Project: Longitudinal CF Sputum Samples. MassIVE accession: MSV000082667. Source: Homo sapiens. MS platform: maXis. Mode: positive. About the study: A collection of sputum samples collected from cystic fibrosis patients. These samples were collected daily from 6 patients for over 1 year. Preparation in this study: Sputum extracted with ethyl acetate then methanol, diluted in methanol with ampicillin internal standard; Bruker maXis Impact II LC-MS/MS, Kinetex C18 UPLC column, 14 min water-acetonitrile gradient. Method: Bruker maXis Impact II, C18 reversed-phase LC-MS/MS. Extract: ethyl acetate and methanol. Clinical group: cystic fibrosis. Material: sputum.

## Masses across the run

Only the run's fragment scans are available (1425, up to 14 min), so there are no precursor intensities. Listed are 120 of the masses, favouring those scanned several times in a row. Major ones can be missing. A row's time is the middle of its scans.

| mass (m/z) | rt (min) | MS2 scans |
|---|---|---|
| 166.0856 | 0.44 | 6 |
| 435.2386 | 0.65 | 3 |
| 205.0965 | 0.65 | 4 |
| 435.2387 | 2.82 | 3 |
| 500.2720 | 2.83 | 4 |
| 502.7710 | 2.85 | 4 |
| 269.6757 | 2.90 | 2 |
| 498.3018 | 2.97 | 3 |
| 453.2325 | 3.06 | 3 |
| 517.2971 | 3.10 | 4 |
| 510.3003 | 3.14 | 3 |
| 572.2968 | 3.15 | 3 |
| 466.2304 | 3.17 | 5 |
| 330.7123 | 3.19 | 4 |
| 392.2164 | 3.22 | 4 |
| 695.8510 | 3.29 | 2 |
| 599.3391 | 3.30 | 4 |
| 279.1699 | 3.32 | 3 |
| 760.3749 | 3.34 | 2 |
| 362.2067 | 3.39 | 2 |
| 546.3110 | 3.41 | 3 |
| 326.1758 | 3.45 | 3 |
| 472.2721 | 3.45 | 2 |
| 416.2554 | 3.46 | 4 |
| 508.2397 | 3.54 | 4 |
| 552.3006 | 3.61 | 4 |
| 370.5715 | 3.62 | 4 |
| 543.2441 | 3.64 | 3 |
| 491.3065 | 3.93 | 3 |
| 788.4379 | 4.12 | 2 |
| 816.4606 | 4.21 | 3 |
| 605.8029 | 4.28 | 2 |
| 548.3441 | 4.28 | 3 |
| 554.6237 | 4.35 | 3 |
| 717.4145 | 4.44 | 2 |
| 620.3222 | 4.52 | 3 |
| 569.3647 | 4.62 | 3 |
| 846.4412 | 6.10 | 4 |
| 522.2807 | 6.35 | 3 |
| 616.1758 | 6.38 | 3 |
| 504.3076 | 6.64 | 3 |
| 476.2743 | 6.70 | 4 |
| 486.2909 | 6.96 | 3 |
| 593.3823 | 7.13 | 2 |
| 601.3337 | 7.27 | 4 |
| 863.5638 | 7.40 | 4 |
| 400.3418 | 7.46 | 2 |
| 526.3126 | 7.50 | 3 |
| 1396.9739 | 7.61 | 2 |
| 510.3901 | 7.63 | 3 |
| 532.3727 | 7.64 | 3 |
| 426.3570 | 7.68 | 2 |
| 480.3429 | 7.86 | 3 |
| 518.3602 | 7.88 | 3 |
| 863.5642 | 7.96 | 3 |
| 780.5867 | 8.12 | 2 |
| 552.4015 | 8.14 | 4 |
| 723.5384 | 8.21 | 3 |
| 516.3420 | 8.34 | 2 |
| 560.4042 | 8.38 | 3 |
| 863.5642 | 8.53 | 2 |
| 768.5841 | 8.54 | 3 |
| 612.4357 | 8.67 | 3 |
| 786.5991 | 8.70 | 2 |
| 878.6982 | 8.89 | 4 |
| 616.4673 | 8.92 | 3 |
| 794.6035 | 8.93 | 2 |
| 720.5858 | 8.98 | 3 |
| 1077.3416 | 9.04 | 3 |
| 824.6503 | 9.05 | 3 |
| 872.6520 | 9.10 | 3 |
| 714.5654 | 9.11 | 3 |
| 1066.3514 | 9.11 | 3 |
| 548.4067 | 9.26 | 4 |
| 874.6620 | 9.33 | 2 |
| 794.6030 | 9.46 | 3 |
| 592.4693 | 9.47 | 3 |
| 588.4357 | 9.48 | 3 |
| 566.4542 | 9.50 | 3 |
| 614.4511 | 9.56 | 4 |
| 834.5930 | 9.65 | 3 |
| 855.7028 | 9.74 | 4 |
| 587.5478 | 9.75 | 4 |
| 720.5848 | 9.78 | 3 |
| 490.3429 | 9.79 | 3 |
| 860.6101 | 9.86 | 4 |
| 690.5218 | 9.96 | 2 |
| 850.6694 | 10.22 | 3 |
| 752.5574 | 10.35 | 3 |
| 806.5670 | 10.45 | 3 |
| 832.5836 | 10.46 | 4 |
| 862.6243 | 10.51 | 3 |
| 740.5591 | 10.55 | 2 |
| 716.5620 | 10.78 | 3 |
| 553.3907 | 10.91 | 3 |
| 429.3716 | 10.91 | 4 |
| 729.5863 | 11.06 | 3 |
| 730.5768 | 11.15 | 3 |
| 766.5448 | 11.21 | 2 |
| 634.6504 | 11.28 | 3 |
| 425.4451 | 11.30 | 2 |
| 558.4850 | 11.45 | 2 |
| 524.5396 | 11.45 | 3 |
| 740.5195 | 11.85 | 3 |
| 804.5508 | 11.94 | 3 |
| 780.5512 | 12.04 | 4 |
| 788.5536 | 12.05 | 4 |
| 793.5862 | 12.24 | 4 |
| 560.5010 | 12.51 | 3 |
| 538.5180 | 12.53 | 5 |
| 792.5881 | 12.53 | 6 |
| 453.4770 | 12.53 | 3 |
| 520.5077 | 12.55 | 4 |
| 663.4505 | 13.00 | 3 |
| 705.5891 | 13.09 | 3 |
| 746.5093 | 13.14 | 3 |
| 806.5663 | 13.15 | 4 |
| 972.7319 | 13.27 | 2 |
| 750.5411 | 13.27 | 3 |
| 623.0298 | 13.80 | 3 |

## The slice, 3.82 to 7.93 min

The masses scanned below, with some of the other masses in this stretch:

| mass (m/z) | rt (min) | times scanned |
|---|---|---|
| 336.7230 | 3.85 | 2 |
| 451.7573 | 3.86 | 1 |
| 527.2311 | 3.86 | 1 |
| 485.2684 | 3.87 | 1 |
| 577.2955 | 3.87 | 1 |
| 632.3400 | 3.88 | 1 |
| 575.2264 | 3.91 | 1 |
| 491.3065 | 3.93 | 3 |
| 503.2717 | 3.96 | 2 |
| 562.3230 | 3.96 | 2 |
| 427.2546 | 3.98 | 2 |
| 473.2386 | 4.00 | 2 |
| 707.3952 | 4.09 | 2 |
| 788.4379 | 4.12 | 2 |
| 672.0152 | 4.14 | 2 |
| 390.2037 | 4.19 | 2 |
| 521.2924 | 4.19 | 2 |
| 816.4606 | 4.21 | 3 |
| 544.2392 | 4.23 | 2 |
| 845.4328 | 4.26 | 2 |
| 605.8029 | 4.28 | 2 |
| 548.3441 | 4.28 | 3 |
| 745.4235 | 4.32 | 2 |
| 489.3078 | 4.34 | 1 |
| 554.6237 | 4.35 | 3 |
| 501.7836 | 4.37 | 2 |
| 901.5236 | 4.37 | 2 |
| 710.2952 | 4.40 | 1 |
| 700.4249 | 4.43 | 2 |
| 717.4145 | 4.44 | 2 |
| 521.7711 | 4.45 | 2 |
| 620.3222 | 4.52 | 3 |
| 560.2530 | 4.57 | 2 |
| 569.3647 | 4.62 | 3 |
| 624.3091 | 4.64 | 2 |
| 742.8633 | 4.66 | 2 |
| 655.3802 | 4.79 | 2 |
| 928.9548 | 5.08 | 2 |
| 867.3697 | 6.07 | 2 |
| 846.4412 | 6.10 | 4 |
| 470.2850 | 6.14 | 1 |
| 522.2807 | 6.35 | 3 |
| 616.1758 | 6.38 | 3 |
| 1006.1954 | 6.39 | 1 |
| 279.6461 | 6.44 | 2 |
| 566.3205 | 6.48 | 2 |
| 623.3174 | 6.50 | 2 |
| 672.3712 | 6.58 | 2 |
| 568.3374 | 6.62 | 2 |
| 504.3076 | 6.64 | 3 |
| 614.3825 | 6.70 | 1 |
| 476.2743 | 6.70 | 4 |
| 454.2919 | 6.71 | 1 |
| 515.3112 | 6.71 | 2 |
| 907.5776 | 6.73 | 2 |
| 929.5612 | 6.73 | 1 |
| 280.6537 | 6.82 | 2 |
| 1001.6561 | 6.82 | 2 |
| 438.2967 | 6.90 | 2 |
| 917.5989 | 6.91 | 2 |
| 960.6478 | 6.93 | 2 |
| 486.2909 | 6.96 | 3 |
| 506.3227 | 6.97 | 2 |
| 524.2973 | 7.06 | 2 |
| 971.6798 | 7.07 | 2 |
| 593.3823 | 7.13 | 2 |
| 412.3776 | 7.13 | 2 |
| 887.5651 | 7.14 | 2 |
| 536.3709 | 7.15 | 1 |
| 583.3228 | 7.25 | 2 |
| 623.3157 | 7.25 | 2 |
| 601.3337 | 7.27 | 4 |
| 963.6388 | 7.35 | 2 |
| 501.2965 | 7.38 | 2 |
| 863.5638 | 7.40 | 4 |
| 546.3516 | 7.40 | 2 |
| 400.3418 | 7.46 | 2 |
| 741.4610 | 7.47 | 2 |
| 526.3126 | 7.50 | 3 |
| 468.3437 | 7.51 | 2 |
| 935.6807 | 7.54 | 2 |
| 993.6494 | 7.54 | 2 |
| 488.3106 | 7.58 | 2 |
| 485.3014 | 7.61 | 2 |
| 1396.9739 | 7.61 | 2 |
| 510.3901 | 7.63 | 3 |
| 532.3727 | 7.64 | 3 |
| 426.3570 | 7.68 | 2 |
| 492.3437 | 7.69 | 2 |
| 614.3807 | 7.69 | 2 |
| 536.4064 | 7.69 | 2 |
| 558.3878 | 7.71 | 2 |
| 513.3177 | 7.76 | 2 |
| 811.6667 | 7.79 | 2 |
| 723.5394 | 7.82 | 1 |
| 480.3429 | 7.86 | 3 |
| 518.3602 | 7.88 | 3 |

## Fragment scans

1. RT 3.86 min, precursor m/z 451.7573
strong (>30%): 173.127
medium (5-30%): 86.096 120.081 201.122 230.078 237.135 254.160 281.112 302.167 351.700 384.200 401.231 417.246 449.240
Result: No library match. Formula: undetermined. Low-mass fragments fit 120.081 C8H10N+, 86.096 C5H12N+.

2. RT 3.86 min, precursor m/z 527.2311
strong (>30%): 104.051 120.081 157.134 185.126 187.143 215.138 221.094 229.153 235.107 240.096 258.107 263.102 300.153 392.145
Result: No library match. Formula: undetermined. Low-mass fragments fit 120.081 C8H10N+.

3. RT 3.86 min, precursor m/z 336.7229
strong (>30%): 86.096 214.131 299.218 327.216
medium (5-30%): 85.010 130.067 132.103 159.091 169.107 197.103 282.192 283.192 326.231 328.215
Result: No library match. Formula: undetermined. Low-mass fragments fit 86.096 C5H12N+.

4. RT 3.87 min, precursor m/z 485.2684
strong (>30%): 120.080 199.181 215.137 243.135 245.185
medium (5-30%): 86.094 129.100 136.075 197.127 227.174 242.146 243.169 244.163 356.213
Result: Possibly a dimer of the ion at 243.135. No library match. Formula: undetermined. Low-mass fragments fit 136.075 C8H10NO+, 120.080 C8H10N+.

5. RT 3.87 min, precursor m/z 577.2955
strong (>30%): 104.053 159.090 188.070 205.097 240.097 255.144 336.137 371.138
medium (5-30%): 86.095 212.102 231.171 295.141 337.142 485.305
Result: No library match. Formula: undetermined. Low-mass fragments fit 159.090 C10H11N2+, 86.095 C5H12N+.

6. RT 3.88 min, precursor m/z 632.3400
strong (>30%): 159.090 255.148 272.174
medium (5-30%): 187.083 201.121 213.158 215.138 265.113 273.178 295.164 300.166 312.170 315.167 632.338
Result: Best ion formula, uncertain: C30H46N7O8+.
Assigned peaks: 159.090: C10H11N2+; 213.158: C11H21N2O2+; 215.138: C10H19N2O3+; 255.148: C16H19N2O+; 265.113: C8H17N4O6+; 272.174: C16H22N3O+; 632.338: C30H46N7O8+ precursor

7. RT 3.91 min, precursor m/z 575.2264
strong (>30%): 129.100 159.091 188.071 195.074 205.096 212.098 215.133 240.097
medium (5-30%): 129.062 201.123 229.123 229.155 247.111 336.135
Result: Best ion formula, uncertain: C26H35N6O7S+.
Assigned peaks: 159.091: C10H11N2+; 195.074: C9H11N2O3+; 201.123: C9H17N2O3+; 205.096: C11H13N2O2+; 229.155: C14H19N3+•; 240.097: C10H14N3O4+

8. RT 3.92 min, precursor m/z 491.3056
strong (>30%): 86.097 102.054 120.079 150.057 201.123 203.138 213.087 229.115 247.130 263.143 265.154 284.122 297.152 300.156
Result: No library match. Formula: undetermined. Low-mass fragments fit 102.054 C4H8NO2+, 86.097 C5H12N+.

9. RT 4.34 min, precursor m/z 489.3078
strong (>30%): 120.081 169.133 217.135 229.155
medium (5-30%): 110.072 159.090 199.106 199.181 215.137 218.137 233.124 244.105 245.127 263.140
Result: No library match. Formula: undetermined. Low-mass fragments fit 169.133 C9H17N2O+, 159.090 C10H11N2+.

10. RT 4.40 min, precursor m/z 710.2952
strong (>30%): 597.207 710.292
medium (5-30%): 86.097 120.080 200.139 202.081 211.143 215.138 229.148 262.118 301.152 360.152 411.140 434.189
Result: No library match. Formula: undetermined. Low-mass fragments fit 120.080 C8H10N+, 86.097 C5H12N+.

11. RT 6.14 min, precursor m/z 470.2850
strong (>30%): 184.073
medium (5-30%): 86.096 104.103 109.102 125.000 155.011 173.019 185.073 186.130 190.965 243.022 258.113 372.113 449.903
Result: Best ion formula, uncertain: C21H45NO8P+.
Assigned peaks: 86.096: C5H12N+; 125.000: C2H6O4P+; 173.019: C3H10O6P+

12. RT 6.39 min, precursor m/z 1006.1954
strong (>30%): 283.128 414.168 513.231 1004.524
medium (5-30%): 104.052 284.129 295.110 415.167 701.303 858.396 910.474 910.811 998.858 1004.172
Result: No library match. Formula: undetermined.

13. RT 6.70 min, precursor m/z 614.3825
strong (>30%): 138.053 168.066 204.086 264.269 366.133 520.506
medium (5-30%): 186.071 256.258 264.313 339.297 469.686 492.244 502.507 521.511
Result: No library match. Formula: undetermined.

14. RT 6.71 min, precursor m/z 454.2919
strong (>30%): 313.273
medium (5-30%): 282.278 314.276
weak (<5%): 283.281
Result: [M+H]+ of LPE 16:0, C21H44NO7P (rule-based lipid annotation).
Assigned peaks: 282.278: C18H36NO+; 313.273: C19H37O3+

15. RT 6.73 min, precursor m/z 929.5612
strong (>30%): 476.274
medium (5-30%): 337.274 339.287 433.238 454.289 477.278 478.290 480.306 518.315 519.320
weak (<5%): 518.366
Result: Comes out with scan 14, and the two masses fit one molecule, C21H44NO7P, as [M+H]+ there and [2M+Na]+ here. Tentatively the lipid LPE 16:0 (C21H44NO7P, [2M+Na]+). Another ion of the same compound would help confirm this.

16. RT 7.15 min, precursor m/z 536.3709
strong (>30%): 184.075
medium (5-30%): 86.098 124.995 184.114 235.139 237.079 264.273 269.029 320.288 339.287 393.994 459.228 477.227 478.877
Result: Tentatively the lipid LPC 19:1 (C27H54NO7P, [M+H]+).
Assigned peaks: 339.287: C21H39O3+

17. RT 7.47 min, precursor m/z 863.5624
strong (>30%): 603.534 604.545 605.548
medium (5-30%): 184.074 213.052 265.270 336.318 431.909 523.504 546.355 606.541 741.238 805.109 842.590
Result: Best ion formula, uncertain: C45H84O13P+. A better scan would help confirm this.

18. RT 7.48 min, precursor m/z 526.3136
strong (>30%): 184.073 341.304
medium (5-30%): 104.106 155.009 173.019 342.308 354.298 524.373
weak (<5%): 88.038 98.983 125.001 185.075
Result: Tentatively the lipid LPS 18:0 (C24H48NO9P, [M+H]+).
Assigned peaks: 88.038: C3H6NO2+; 98.983: H4O4P+; 104.106: C5H14NO+; 155.009: C3H8O5P+; 173.019: C3H10O6P+; 341.304: C21H41O3+; 354.298: C21H40NO3+

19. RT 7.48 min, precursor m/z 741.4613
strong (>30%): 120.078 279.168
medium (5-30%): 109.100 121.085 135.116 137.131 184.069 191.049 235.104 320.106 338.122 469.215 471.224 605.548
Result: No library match. Formula: undetermined. Low-mass fragments fit 135.116 C10H15+, 109.100 C8H13+.

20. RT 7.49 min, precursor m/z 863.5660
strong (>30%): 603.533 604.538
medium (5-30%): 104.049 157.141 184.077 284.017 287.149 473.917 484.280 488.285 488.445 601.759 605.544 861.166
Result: C45H84O13P+; most likely C45H83O13P as [M+H]+. No structure assigned.
Assigned peaks: 287.149: C14H23O6+; 603.533: C39H71O4+; 605.544: C39H73O4+

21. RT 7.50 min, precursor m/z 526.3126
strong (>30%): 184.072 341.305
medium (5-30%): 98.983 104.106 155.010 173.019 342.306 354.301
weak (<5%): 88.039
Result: Tentatively the lipid LPS 18:0 (C24H48NO9P, [M+H]+).
Assigned peaks: 88.039: C3H6NO2+; 98.983: H4O4P+; 104.106: C5H14NO+; 155.010: C3H8O5P+; 173.019: C3H10O6P+; 341.305: C21H41O3+

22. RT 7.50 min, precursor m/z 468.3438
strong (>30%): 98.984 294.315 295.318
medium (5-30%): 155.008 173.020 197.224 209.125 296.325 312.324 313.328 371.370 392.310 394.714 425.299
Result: Probably LPE O-18:0, C23H50NO6P, as [M+H]+.
Assigned peaks: 98.984: H4O4P+; 155.008: C3H8O5P+; 173.020: C3H10O6P+; 197.224: C14H29+; 294.315: C20H40N+; 312.324: C20H42NO+; 425.299: C21H46O6P+

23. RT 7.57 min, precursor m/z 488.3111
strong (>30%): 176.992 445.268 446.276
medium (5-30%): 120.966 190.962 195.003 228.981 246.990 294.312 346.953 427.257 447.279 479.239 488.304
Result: Tentatively the lipid LPE O-18:1 (C23H48NO6P, [M+Na]+).
Assigned peaks: 176.992: C3H7NaO5P+; 195.003: C3H9NaO6P+; 294.312: C20H40N+; 427.257: C21H41NaO5P+; 445.268: C21H43NaO6P+; 488.304: C23H48NNaO6P+ precursor

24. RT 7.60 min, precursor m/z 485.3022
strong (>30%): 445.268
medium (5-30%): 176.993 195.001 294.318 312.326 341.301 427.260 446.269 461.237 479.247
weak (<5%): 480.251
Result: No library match. Tentative formulas, best first: C26H46O6P+ 0.29.

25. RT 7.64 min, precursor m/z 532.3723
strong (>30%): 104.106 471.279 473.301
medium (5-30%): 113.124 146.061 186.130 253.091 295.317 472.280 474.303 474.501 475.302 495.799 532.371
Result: C26H56NNaO6P+; most likely C26H56NO6P as [M+Na]+. No structure assigned.

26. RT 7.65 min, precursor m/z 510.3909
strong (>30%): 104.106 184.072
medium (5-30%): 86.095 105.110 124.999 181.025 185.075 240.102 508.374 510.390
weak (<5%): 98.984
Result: Elutes with scan 25, and together they fit one molecule, C26H56NO6P, as [M+Na]+ there and [M+H]+ here. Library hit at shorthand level: LPC O-18:0 | C26H56NO6P | [M+H]+. Branching and the place of the chain on the backbone are not determined.
Assigned peaks: 104.106: C5H14NO+; 124.999: C2H6O4P+; 181.025: C5H10O5P+; 510.390: C26H57NO6P+ precursor

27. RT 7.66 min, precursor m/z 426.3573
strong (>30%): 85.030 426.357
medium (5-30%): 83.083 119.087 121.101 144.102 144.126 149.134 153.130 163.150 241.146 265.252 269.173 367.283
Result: Composition C25H48NO4+; not identified further.

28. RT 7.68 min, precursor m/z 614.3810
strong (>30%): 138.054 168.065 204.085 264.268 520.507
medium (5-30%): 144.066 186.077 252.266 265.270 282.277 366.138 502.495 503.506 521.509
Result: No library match. Formula: undetermined. Low-mass fragments fit 168.065 C8H10NO3+, 138.054 C7H8NO2+.

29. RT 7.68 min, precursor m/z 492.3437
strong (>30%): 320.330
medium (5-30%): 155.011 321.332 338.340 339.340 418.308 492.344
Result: Probably LPE O-20:2, C25H50NO6P, as [M+H]+.
Assigned peaks: 320.330: C22H42N+; 338.340: C22H44NO+; 492.344: C25H51NO6P+ precursor

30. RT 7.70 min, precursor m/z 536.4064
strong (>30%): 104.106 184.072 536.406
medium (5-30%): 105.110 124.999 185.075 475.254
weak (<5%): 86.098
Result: Tentatively the lipid LPC O-20:1 (C28H58NO6P, [M+H]+).
Assigned peaks: 104.106: C5H14NO+; 124.999: C2H6O4P+; 536.406: C28H59NO6P+ precursor

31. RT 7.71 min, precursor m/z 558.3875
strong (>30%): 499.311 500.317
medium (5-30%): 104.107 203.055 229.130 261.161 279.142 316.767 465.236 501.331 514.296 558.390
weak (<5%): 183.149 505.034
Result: Appears at about the same time as scan 30, and together they fit one molecule, C28H58NO6P, as [M+H]+ there and [M+Na]+ here. The ion is then C28H58NNaO6P+.
Assigned peaks: 499.311: C25H49NaO6P+; 558.390: C28H58NNaO6P+ precursor

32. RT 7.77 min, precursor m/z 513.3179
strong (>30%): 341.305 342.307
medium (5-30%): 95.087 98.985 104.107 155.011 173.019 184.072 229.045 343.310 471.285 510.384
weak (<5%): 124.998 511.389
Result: Composition C24H50O9P+; not identified further. A better scan would help confirm this.

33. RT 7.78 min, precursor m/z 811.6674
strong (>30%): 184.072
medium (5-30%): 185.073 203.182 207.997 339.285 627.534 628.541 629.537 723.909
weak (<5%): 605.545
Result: C47H92N2O6P+; most likely C47H91N2O6P as [M+H]+. No structure assigned.
Assigned peaks: 628.541: C37H75NO4P+

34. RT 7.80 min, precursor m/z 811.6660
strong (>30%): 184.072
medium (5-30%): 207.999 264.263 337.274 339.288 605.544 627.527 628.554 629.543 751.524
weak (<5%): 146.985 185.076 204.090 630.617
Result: Probably SM 42:3;O2, C47H91N2O6P, as [M+H]+.
Assigned peaks: 207.999: C5H7NO6P+; 339.288: C21H39O3+; 630.617: C42H80NO2+

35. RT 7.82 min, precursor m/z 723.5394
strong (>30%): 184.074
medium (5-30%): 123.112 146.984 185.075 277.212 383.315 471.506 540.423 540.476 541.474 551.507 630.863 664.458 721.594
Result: C41H76N2O6P+; most likely C41H75N2O6P as [M+H]+. No structure assigned.
Assigned peaks: 146.984: C4H4O4P+; 540.476: C36H62NO2+; 541.474: C40H61+

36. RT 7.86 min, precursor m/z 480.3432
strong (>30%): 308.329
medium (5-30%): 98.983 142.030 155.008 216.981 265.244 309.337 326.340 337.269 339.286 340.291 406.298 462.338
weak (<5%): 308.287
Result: Best ion formula, uncertain: C24H51NO6P+.
Assigned peaks: 98.983: H4O4P+; 308.329: C21H42N+; 326.340: C21H44NO+; 339.286: C21H39O3+

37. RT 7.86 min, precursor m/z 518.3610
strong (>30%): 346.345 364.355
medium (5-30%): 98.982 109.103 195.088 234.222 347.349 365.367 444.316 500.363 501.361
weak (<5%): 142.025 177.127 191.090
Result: C27H53NO6P+; most likely C27H52NO6P as [M+H]+. No structure assigned. Likely class: Glycerophospholipids.
Assigned peaks: 142.025: C2H9NO4P+; 177.127: C12H17O+; 346.345: C24H44N+; 364.355: C24H46NO+

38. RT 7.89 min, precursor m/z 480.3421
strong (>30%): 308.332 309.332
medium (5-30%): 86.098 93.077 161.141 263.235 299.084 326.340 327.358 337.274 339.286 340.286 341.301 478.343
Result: Best ion formula, uncertain: C24H51NO6P+.

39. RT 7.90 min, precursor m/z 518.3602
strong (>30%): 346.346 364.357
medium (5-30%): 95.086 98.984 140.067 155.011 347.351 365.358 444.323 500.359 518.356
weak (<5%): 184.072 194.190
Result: C27H53NO6P+; most likely C27H52NO6P as [M+H]+. No structure assigned.
Assigned peaks: 95.086: C7H11+; 98.984: H4O4P+; 194.190: C13H24N+; 346.346: C24H44N+; 364.357: C24H46NO+; 444.323: C24H47NO4P+; 518.356: C27H53NO6P+ precursor

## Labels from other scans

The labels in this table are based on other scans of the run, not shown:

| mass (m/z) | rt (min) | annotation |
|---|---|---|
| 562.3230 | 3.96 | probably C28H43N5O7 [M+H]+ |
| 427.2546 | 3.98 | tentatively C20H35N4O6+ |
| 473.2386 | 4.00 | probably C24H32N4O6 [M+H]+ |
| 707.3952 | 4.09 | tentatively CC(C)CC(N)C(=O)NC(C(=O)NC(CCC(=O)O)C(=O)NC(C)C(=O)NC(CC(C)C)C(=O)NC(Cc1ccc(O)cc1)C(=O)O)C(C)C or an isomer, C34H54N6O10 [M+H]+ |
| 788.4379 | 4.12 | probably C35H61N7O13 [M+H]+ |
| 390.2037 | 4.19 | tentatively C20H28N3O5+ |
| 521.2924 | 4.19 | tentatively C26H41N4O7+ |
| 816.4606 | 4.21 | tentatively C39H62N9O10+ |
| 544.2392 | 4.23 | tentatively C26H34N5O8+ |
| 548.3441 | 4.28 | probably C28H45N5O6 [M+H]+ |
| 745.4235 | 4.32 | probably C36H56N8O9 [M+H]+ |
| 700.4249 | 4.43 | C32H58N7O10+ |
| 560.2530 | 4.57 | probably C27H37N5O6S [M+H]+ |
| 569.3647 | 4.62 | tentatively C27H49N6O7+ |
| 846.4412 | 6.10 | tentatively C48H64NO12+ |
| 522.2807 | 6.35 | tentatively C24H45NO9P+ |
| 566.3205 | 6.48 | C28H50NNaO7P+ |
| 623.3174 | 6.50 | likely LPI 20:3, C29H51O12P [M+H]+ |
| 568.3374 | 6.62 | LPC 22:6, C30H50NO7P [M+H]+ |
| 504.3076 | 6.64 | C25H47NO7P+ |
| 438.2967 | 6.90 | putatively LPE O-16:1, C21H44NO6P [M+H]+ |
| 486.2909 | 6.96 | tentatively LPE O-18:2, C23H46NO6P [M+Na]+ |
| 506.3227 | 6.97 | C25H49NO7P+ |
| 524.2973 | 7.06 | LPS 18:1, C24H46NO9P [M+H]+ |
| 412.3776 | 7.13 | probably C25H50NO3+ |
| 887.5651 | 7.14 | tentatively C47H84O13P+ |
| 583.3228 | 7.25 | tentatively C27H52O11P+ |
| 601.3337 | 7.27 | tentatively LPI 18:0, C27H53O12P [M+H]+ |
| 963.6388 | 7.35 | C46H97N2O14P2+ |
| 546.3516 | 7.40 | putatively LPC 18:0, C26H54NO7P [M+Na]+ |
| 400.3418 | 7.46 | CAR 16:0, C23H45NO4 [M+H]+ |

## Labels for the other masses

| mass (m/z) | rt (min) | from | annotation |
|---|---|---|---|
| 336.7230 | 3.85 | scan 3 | unlabelled |
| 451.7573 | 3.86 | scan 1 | unlabelled |
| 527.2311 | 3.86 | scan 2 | unlabelled |
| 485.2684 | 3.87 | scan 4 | unlabelled |
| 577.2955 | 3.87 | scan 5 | unlabelled |
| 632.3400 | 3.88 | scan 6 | tentatively C30H46N7O8+ |
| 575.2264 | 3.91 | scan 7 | tentatively C26H35N6O7S+ |
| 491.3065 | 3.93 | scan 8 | unlabelled |
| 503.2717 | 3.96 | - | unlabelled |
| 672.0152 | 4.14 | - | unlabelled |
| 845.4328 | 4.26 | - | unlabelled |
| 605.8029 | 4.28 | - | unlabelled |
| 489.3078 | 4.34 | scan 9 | unlabelled |
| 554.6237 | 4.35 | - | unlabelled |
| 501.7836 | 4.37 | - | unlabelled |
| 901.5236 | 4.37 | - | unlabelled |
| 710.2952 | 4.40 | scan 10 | unlabelled |
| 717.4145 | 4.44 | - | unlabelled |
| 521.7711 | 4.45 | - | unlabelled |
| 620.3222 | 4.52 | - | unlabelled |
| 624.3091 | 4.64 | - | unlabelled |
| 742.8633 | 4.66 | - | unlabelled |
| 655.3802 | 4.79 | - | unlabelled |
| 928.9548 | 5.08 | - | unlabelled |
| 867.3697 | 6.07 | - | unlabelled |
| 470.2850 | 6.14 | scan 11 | tentatively C21H45NO8P+ |
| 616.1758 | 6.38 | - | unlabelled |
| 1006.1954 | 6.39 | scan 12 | unlabelled |
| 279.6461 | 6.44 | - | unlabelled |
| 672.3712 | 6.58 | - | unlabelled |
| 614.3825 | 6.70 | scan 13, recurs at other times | unlabelled (perhaps background, or a peak's tail) |
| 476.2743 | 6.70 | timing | probably [M+Na]+ of the molecule that gives 454.2919 (LPE 16:0) |
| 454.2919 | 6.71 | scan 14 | LPE 16:0, C21H44NO7P [M+H]+ |
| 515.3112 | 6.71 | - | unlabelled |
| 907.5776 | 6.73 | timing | probably [2M+H]+ of the molecule that gives 454.2919 (LPE 16:0) |
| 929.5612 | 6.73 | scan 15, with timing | probably [2M+Na]+ of the molecule that gives 454.2919 (LPE 16:0) |
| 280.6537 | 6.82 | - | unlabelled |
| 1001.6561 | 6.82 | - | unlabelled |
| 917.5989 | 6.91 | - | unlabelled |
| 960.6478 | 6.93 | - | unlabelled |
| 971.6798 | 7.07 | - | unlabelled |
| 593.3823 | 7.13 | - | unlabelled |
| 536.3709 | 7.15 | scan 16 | tentatively LPC 19:1, C27H54NO7P [M+H]+ |
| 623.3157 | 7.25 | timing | probably [M+Na]+ of the molecule that gives 601.3337 (tentatively LPI 18:0) |
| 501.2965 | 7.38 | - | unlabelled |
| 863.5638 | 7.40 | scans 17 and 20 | probably C45H83O13P [M+H]+ |
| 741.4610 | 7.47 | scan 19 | unlabelled |
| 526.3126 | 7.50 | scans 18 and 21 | tentatively LPS 18:0, C24H48NO9P [M+H]+ |
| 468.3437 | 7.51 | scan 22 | likely LPE O-18:0, C23H50NO6P [M+H]+ |
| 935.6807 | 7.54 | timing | probably [2M+H]+ of the molecule that gives 468.3437 (likely LPE O-18:0) |
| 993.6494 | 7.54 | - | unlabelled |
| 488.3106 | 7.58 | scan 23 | tentatively LPE O-18:1, C23H48NO6P [M+Na]+ |
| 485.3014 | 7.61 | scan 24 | unlabelled |
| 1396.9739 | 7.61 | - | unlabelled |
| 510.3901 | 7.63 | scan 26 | putatively LPC O-18:0, C26H56NO6P [M+H]+ |
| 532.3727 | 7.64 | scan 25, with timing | probably [M+Na]+ of the molecule that gives 510.3901 (putatively LPC O-18:0) |
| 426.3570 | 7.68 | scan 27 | probably C25H48NO4+ |
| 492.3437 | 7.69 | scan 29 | likely LPE O-20:2, C25H50NO6P [M+H]+ |
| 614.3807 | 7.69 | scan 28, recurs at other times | unlabelled (perhaps background, or a peak's tail) |
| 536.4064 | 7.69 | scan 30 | tentatively LPC O-20:1, C28H58NO6P [M+H]+ |
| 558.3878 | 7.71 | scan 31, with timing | probably [M+Na]+ of the molecule that gives 536.4064 (tentatively LPC O-20:1) |
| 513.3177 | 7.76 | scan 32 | probably C24H50O9P+ |
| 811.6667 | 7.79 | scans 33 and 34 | likely SM 42:3;O2, C47H91N2O6P [M+H]+ |
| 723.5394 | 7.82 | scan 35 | probably C41H75N2O6P [M+H]+ |
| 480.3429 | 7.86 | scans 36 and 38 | tentatively C24H51NO6P+ |
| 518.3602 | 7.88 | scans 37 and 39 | probably C27H52NO6P [M+H]+ |

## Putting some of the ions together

- At 6.71 min, 4 masses probably come from one molecule, LPE 16:0 (C21H44NO7P): 454.2919 [M+H]+, 476.2743 [M+Na]+, 907.5776 [2M+H]+ and 929.5612 [2M+Na]+.
- At 7.27 min, 2 masses probably come from one molecule, tentatively LPI 18:0 (C27H53O12P): 601.3337 [M+H]+ and 623.3157 [M+Na]+.
- At 7.51 min, 2 masses probably come from one molecule, likely LPE O-18:0 (C23H50NO6P): 468.3437 [M+H]+ and 935.6807 [2M+H]+.
- At 7.63 min, 2 masses probably come from one molecule, putatively LPC O-18:0 (C26H56NO6P): 510.3901 [M+H]+ and 532.3727 [M+Na]+.
- At 7.69 min, 2 masses probably come from one molecule, tentatively LPC O-20:1 (C28H58NO6P): 536.4064 [M+H]+ and 558.3878 [M+Na]+.